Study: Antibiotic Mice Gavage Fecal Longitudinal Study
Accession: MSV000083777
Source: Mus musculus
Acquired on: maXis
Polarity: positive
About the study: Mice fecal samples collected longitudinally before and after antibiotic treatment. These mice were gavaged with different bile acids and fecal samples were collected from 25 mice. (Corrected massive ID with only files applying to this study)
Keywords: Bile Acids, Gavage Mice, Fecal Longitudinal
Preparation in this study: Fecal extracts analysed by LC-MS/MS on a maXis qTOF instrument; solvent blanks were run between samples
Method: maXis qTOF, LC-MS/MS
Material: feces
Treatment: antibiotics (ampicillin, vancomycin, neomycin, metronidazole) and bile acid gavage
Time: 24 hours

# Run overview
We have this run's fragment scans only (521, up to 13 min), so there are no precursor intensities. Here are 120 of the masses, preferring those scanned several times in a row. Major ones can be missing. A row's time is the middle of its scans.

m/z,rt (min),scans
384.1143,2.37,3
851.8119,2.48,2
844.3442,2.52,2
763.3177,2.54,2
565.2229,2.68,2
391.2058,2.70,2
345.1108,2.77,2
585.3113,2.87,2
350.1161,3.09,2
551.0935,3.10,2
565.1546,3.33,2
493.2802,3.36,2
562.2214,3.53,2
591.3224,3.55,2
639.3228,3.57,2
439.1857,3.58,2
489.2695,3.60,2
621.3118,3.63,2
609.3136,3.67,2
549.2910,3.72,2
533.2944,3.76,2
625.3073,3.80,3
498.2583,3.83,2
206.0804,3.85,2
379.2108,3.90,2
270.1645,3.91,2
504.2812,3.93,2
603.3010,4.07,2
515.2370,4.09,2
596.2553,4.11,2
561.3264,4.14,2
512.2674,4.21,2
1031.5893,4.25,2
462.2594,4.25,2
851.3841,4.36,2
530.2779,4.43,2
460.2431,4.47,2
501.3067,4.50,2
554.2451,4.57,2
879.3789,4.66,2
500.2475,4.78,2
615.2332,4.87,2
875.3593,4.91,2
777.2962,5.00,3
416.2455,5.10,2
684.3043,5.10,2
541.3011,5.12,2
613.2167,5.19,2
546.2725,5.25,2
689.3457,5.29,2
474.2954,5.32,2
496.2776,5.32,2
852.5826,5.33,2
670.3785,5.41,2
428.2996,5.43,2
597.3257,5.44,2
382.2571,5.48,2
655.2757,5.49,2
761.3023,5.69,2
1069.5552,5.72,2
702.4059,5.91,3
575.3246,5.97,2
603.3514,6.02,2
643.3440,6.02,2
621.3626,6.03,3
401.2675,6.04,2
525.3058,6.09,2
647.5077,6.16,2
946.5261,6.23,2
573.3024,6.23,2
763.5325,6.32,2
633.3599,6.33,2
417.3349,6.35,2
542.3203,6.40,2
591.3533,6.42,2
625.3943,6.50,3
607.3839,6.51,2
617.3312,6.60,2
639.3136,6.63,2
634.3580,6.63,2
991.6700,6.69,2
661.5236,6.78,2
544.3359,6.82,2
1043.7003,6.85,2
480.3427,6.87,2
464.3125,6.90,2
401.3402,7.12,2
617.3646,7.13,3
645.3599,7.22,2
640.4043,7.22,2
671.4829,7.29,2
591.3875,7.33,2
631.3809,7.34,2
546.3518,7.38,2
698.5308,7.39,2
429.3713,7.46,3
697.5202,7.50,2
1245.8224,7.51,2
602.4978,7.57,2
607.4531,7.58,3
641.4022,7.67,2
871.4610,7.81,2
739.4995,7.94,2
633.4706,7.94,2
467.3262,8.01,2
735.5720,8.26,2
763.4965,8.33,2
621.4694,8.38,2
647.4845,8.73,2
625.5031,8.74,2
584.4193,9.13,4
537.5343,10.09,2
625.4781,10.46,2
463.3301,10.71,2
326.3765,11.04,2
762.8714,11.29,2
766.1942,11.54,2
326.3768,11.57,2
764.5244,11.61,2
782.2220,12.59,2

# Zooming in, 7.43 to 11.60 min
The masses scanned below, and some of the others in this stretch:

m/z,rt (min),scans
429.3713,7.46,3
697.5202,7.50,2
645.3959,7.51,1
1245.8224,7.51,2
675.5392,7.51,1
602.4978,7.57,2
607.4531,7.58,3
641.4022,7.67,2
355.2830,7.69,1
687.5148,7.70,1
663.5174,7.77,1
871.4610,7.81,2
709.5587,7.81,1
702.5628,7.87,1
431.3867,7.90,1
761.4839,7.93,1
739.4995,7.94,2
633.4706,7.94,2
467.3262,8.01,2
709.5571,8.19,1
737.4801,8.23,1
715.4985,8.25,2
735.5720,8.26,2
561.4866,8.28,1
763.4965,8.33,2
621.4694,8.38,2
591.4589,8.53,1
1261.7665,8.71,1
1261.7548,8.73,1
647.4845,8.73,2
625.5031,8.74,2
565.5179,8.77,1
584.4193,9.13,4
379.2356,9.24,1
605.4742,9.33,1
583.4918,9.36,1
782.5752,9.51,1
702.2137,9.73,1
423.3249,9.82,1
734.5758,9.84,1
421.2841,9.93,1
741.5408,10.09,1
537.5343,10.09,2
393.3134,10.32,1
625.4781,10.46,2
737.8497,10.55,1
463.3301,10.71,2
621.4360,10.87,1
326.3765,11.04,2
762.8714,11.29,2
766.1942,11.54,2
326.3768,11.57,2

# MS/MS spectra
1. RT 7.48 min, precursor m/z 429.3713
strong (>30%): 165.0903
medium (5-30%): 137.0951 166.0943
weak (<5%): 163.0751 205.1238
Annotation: Likely formula C29H48O2 ([M+H]+, ion C29H49O2+). Confidence 0.85.
Structure candidates for C29H48O2 [M+H]+, most likely first: Cc1c(C)c2c(c(C)c1O)CCC(C)(C=CCC(C)CCCC(C)CCCC(C)C)O2, p=0.19; Cc1c(C)c2c(c(C)c1O)CCC(C)(CCCC(C)CCCC(C)CCC1CC1C)O2, p=0.05; C=C(C)C(CCC(C)CCCC(C)C)CCC1(C)CCc2c(C)c(O)c(C)c(C)c2O1, p=0.04; CCCCCCCCCCCCCC=CCC1(C)CCc2c(C)c(O)c(C)c(C)c2O1, p=0.03; something else, p=0.69
Peaks: 137.0951 C9H13O+; 165.0903 C10H13O2+

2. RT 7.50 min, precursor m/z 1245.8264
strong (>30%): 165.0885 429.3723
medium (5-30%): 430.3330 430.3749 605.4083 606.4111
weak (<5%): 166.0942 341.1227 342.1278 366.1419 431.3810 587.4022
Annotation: Likely formula C35H58O9 ([2M+H]+, ion C70H117O18+). Another ion of the same compound would help confirm this. Confidence 0.78.
Peaks: 429.3723 C29H49O2+

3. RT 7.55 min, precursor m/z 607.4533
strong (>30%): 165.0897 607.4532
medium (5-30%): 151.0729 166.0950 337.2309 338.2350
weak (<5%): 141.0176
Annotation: Best ion formula, uncertain: C34H64NaO7+.
Peaks: 151.0729 C7H12NaO2+; 165.0897 C10H13O2+; 607.4532 C34H64NaO7+ precursor

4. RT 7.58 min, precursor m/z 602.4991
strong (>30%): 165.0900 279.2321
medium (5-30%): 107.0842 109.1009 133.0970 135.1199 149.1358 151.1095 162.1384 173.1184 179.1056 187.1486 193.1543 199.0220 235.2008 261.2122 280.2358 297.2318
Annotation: Best ion formula, uncertain: C34H68NO7+.
Peaks: 107.0842 C8H11+; 109.1009 C8H13+; 165.0900 C10H13O2+; 179.1056 C11H15O2+; 279.2321 C18H31O2+

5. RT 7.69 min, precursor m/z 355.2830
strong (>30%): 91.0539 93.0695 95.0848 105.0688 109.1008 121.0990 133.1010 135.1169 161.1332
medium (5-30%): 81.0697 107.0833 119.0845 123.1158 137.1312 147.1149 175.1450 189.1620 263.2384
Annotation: Likely formula C21H38O4 ([M+H]+, ion C21H39O4+). Confidence 0.97.
Peaks: 81.0697 C6H9+; 91.0539 C7H7+; 93.0695 C7H9+; 95.0848 C7H11+; 105.0688 C8H9+; 109.1008 C8H13+; 119.0845 C9H11+; 123.1158 C9H15+; 133.1010 C10H13+; 135.1169 C10H15+; 137.1312 C10H17+; 189.1620 C14H21+

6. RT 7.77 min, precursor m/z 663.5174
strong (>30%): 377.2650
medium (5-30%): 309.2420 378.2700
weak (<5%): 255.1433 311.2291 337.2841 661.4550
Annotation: Best ion formula, uncertain: C38H72NaO7+. Confidence 0.51.
Peaks: 309.2420 C19H33O3+; 377.2650 C21H38NaO4+

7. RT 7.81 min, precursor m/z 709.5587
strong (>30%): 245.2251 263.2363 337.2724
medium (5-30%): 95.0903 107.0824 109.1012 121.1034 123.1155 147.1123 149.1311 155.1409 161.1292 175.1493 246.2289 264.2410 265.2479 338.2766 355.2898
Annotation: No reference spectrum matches. No confident formula. By mass alone: 149.1311 C11H17+, 123.1155 C9H15+, 109.1012 C8H13+.

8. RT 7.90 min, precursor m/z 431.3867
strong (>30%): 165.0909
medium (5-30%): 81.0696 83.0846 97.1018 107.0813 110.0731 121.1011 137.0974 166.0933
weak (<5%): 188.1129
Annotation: Likely formula C29H50O2 ([M+H]+, ion C29H51O2+). Confidence 0.90. Class: Prenol lipids. A better scan would help confirm this.
Structure candidates for C29H50O2 [M+H]+, most likely first: CC1=C(C)C(=O)C(CCC(C)CCCC(C)CCCC(C)CCCC(C)C)=C(C)C1=O, p=0.05; 2-hexadecyl-2,5,7,8-tetramethyl-3,4-dihydrochromen-6-ol, CCCCCCCCCCCCCCCCC1(C)CCc2c(C)c(O)c(C)c(C)c2O1, p=0.04; C=C(c1c(C)c(O)c(C)c(C)c1O)C(C)CCCC(C)CCCC(C)CCCC(C)C, p=0.03; something else, p=0.88
Peaks: 81.0696 C6H9+; 83.0846 C6H11+; 121.1011 C9H13+; 165.0909 C10H13O2+

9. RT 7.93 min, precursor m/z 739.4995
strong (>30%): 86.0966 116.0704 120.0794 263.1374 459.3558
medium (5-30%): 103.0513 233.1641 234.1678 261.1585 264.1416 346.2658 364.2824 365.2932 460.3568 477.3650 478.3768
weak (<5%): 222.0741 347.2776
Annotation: Likely formula C42H66N4O7 ([M+H]+, ion C42H67N4O7+). Confidence 0.97.
Peaks: 86.0966 C5H12N+; 116.0704 C5H10NO2+; 120.0794 C8H10N+; 222.0741 C11H12NO4+; 233.1641 C14H21N2O+; 261.1585 C15H21N2O2+; 263.1374 C14H19N2O3+; 364.2824 C22H38NO3+; 365.2932 C25H37N2+; 459.3558 C28H47N2O3+; 478.3768 C31H48N3O+

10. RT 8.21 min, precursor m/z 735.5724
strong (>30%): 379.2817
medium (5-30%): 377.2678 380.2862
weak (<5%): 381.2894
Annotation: The ion is C42H80NaO8+. Confidence 0.95. Class: Glycerolipids.
Peaks: 377.2678 C23H37O4+

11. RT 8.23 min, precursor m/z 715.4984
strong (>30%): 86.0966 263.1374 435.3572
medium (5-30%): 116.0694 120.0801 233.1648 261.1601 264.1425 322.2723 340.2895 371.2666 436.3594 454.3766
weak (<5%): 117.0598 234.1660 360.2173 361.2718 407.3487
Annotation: Likely formula C40H66N4O7 ([M+H]+, ion C40H67N4O7+). Confidence 0.95.
Peaks: 86.0966 C5H12N+; 116.0694 C5H10NO2+; 120.0801 C8H10N+; 233.1648 C14H21N2O+; 261.1601 C15H21N2O2+; 263.1374 C14H19N2O3+; 322.2723 C20H36NO2+; 361.2718 C23H37O3+; 371.2666 C23H35N2O2+; 407.3487 C26H47O3+; 454.3766 C29H48N3O+

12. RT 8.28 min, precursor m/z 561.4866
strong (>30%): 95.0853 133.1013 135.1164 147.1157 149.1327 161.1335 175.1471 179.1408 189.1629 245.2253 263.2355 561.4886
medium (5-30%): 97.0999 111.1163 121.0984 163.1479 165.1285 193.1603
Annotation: The ion is C36H65O4+. Confidence 1.00. Class: Fatty Acyls.
Peaks: 95.0853 C7H11+; 97.0999 C7H13+; 111.1163 C8H15+; 133.1013 C10H13+; 135.1164 C10H15+; 147.1157 C11H15+; 149.1327 C11H17+; 163.1479 C12H19+; 175.1471 C13H19+; 189.1629 C14H21+; 245.2253 C18H29+; 263.2355 C18H31O+; 561.4886 C36H65O4+ precursor

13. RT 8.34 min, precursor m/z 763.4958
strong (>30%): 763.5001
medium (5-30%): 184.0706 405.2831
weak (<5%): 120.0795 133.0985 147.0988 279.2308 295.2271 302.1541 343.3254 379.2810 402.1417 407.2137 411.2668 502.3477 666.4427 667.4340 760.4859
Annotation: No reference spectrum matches. No confident formula. By mass alone: 120.0795 C8H10N+. Commonly read as 120.0795 (phenylalanine immonium), though other structures fit.

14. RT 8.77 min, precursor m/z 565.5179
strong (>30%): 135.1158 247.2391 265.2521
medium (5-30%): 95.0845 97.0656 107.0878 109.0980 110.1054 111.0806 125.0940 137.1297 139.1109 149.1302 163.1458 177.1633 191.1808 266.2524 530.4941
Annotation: Best ion formula, uncertain: C36H69O4+. This spectrum alone may not be enough to confirm it.

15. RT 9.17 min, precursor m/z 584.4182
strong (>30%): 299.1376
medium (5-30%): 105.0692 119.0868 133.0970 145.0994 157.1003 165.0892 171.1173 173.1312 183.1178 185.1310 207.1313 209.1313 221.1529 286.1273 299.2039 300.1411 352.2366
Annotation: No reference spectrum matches. No confident formula. By mass alone: 173.1312 C13H17+, 157.1003 C12H13+, 105.0692 C8H9+.

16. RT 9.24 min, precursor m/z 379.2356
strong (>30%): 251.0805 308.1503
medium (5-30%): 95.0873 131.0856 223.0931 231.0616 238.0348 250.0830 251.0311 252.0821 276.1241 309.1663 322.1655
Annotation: Likely formula C24H30N2O2 ([M+H]+, ion C24H31N2O2+). Confidence 0.95. Class: Anthracenes.
Structure candidates for C24H30N2O2 [M+H]+, most likely first: 1,4-bis(pentylamino)anthracene-9,10-dione, CCCCCNc1ccc(NCCCCC)c2c1C(=O)c1ccccc1C2=O, p=0.51; 1,4-bis(3-methylbutylamino)anthracene-9,10-dione, CC(C)CCNc1ccc(NCCC(C)C)c2c1C(=O)c1ccccc1C2=O, p=0.10; something else, p=0.39
Peaks: 131.0856 C10H11+; 251.0805 C15H11N2O2+; 308.1503 C19H20N2O2+•

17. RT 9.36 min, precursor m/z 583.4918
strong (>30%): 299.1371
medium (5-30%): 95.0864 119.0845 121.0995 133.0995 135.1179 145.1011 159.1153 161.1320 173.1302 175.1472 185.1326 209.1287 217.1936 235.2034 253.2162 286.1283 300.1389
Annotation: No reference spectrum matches. No confident formula. By mass alone: 161.1320 C12H17+, 159.1153 C12H15+, 145.1011 C11H13+, 119.0845 C9H11+.

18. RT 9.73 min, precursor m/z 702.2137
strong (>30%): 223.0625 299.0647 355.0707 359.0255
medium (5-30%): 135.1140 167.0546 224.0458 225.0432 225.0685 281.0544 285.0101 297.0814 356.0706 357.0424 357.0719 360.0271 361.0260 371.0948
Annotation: Likely siloxane background ion. Confidence 0.95.

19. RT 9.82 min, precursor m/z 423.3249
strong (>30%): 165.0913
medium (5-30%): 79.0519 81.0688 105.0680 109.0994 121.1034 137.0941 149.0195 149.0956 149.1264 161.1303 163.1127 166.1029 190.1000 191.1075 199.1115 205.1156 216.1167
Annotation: Best ion formula, uncertain: C29H43O2+.

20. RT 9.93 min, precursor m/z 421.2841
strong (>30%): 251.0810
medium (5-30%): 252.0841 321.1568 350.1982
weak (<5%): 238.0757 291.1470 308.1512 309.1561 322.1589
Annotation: Likely formula C27H36N2O2 ([M+H]+, ion C27H37N2O2+). A better scan would help confirm this. Confidence 0.72.
Structure candidates for C27H36N2O2 [M+H]+, most likely first: 1-(2-ethylhexylamino)-4-(pentylamino)anthracene-9,10-dione, CCCCCNc1ccc(NCC(CC)CCCC)c2c1C(=O)c1ccccc1C2=O, p=0.09; CCCCCCCCNc1ccc(NCCCCC)c2c1C(=O)c1ccccc1C2=O (in silico), p=0.07; something else, p=0.84
Peaks: 251.0810 C15H11N2O2+; 321.1568 C20H21N2O2+

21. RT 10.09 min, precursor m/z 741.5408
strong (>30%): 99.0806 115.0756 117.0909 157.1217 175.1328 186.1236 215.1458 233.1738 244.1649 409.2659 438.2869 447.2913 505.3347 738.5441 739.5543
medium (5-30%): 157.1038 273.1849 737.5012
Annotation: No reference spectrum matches. No confident formula. By mass alone: 157.1217 C9H17O2+, 117.0909 C6H13O2+, 115.0756 C6H11O2+, 99.0806 C6H11O+.

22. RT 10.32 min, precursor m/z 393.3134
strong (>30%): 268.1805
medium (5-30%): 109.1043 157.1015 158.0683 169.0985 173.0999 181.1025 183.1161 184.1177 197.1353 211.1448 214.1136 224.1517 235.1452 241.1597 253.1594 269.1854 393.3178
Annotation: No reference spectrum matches. No confident formula.

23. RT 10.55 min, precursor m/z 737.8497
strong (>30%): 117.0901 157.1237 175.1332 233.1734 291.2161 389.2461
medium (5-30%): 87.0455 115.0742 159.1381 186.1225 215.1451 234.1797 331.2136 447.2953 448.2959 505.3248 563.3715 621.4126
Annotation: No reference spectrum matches. No confident formula. By mass alone: 159.1381 C9H19O2+.

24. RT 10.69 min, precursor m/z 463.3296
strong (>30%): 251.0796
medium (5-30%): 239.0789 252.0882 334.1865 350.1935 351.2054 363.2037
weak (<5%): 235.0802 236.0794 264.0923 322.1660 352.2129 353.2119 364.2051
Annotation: Tentatively 1,4-bis(octylamino)anthracene-9,10-dione, CCCCCCCCNc1ccc(NCCCCCCCC)c2c1C(=O)c1ccccc1C2=O or a related isomer (C30H42N2O2, [M+H]+). Confidence 0.52.
Structure candidates for C30H42N2O2 [M+H]+, most likely first: 1,4-bis(octylamino)anthracene-9,10-dione, CCCCCCCCNc1ccc(NCCCCCCCC)c2c1C(=O)c1ccccc1C2=O, p=0.26; 1,4-bis(2-ethylhexylamino)anthracene-9,10-dione, CCCCC(CC)CNc1ccc(NCC(CC)CCCC)c2c1C(=O)c1ccccc1C2=O, p=0.26; something else, p=0.48
Peaks: 239.0789 C14H11N2O2+; 251.0796 C15H11N2O2+; 252.0882 C15H12N2O2+•; 351.2054 C22H27N2O2+; 363.2037 C23H27N2O2+

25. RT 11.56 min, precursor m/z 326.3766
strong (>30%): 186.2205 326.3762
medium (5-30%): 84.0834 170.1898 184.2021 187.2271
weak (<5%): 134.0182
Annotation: Tentatively Didecyl-dimethylammonium, CCCCCCCCCC[N+](C)(C)CCCCCCCCCC or a related isomer (C22H48N, [M]+). Confidence 0.63. Class: Organonitrogen compounds.
Peaks: 170.1898 C11H24N+; 186.2205 C12H28N+; 326.3762 C22H48N+ precursor

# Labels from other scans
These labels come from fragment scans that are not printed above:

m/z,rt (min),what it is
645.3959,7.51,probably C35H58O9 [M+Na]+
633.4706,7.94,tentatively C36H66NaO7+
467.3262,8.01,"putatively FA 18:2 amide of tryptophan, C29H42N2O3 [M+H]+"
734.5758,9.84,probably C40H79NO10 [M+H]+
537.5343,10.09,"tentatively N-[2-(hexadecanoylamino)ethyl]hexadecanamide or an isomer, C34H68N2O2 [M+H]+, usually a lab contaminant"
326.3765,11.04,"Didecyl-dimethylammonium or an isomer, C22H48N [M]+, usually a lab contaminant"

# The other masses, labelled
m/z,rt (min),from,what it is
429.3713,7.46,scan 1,probably C29H48O2 [M+H]+
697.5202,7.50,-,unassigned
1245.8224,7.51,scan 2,probably C35H58O9 [2M+H]+
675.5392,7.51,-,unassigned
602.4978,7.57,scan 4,tentatively C34H68NO7+
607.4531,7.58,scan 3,tentatively C34H64NaO7+
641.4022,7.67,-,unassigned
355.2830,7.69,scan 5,probably C21H38O4 [M+H]+
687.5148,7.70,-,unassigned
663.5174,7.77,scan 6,tentatively C38H72NaO7+
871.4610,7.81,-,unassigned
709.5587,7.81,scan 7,unassigned
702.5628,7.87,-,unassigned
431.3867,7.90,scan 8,probably C29H50O2 [M+H]+
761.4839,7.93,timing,probably [M+Na]+ of the molecule that gives 739.4995 (C42H66N4O7)
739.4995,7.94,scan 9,probably C42H66N4O7 [M+H]+
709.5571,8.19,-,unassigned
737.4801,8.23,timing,probably [M+Na]+ of the molecule that gives 715.4985 (C40H66N4O7)
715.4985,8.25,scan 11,probably C40H66N4O7 [M+H]+
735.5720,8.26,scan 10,C42H80NaO8+
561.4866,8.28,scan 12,C36H65O4+
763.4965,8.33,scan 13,unassigned
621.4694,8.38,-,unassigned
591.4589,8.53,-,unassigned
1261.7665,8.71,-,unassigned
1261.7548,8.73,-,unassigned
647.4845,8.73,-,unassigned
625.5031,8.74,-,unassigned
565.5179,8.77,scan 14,tentatively C36H69O4+
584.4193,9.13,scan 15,unassigned
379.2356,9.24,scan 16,probably C24H30N2O2 [M+H]+
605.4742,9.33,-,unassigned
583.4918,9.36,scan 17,unassigned
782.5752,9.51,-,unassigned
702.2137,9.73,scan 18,probably a siloxane background ion
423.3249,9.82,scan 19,tentatively C29H43O2+
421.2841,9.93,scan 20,probably C27H36N2O2 [M+H]+
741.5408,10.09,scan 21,unassigned
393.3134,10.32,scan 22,unassigned
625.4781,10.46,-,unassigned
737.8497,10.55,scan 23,unassigned
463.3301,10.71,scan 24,"tentatively 1,4-bis(octylamino)anthracene-9,10-dione or an isomer, C30H42N2O2 [M+H]+, usually a lab contaminant"
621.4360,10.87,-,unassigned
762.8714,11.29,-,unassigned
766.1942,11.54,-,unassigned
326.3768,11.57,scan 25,"tentatively Didecyl-dimethylammonium or an isomer, C22H48N [M]+, usually a lab contaminant"

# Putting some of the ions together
- At 7.94 min, 2 masses probably come from one molecule, C42H66N4O7: 739.4995 [M+H]+ and 761.4839 [M+Na]+.
- At 8.25 min, 2 masses probably come from one molecule, C40H66N4O7: 715.4985 [M+H]+ and 737.4801 [M+Na]+.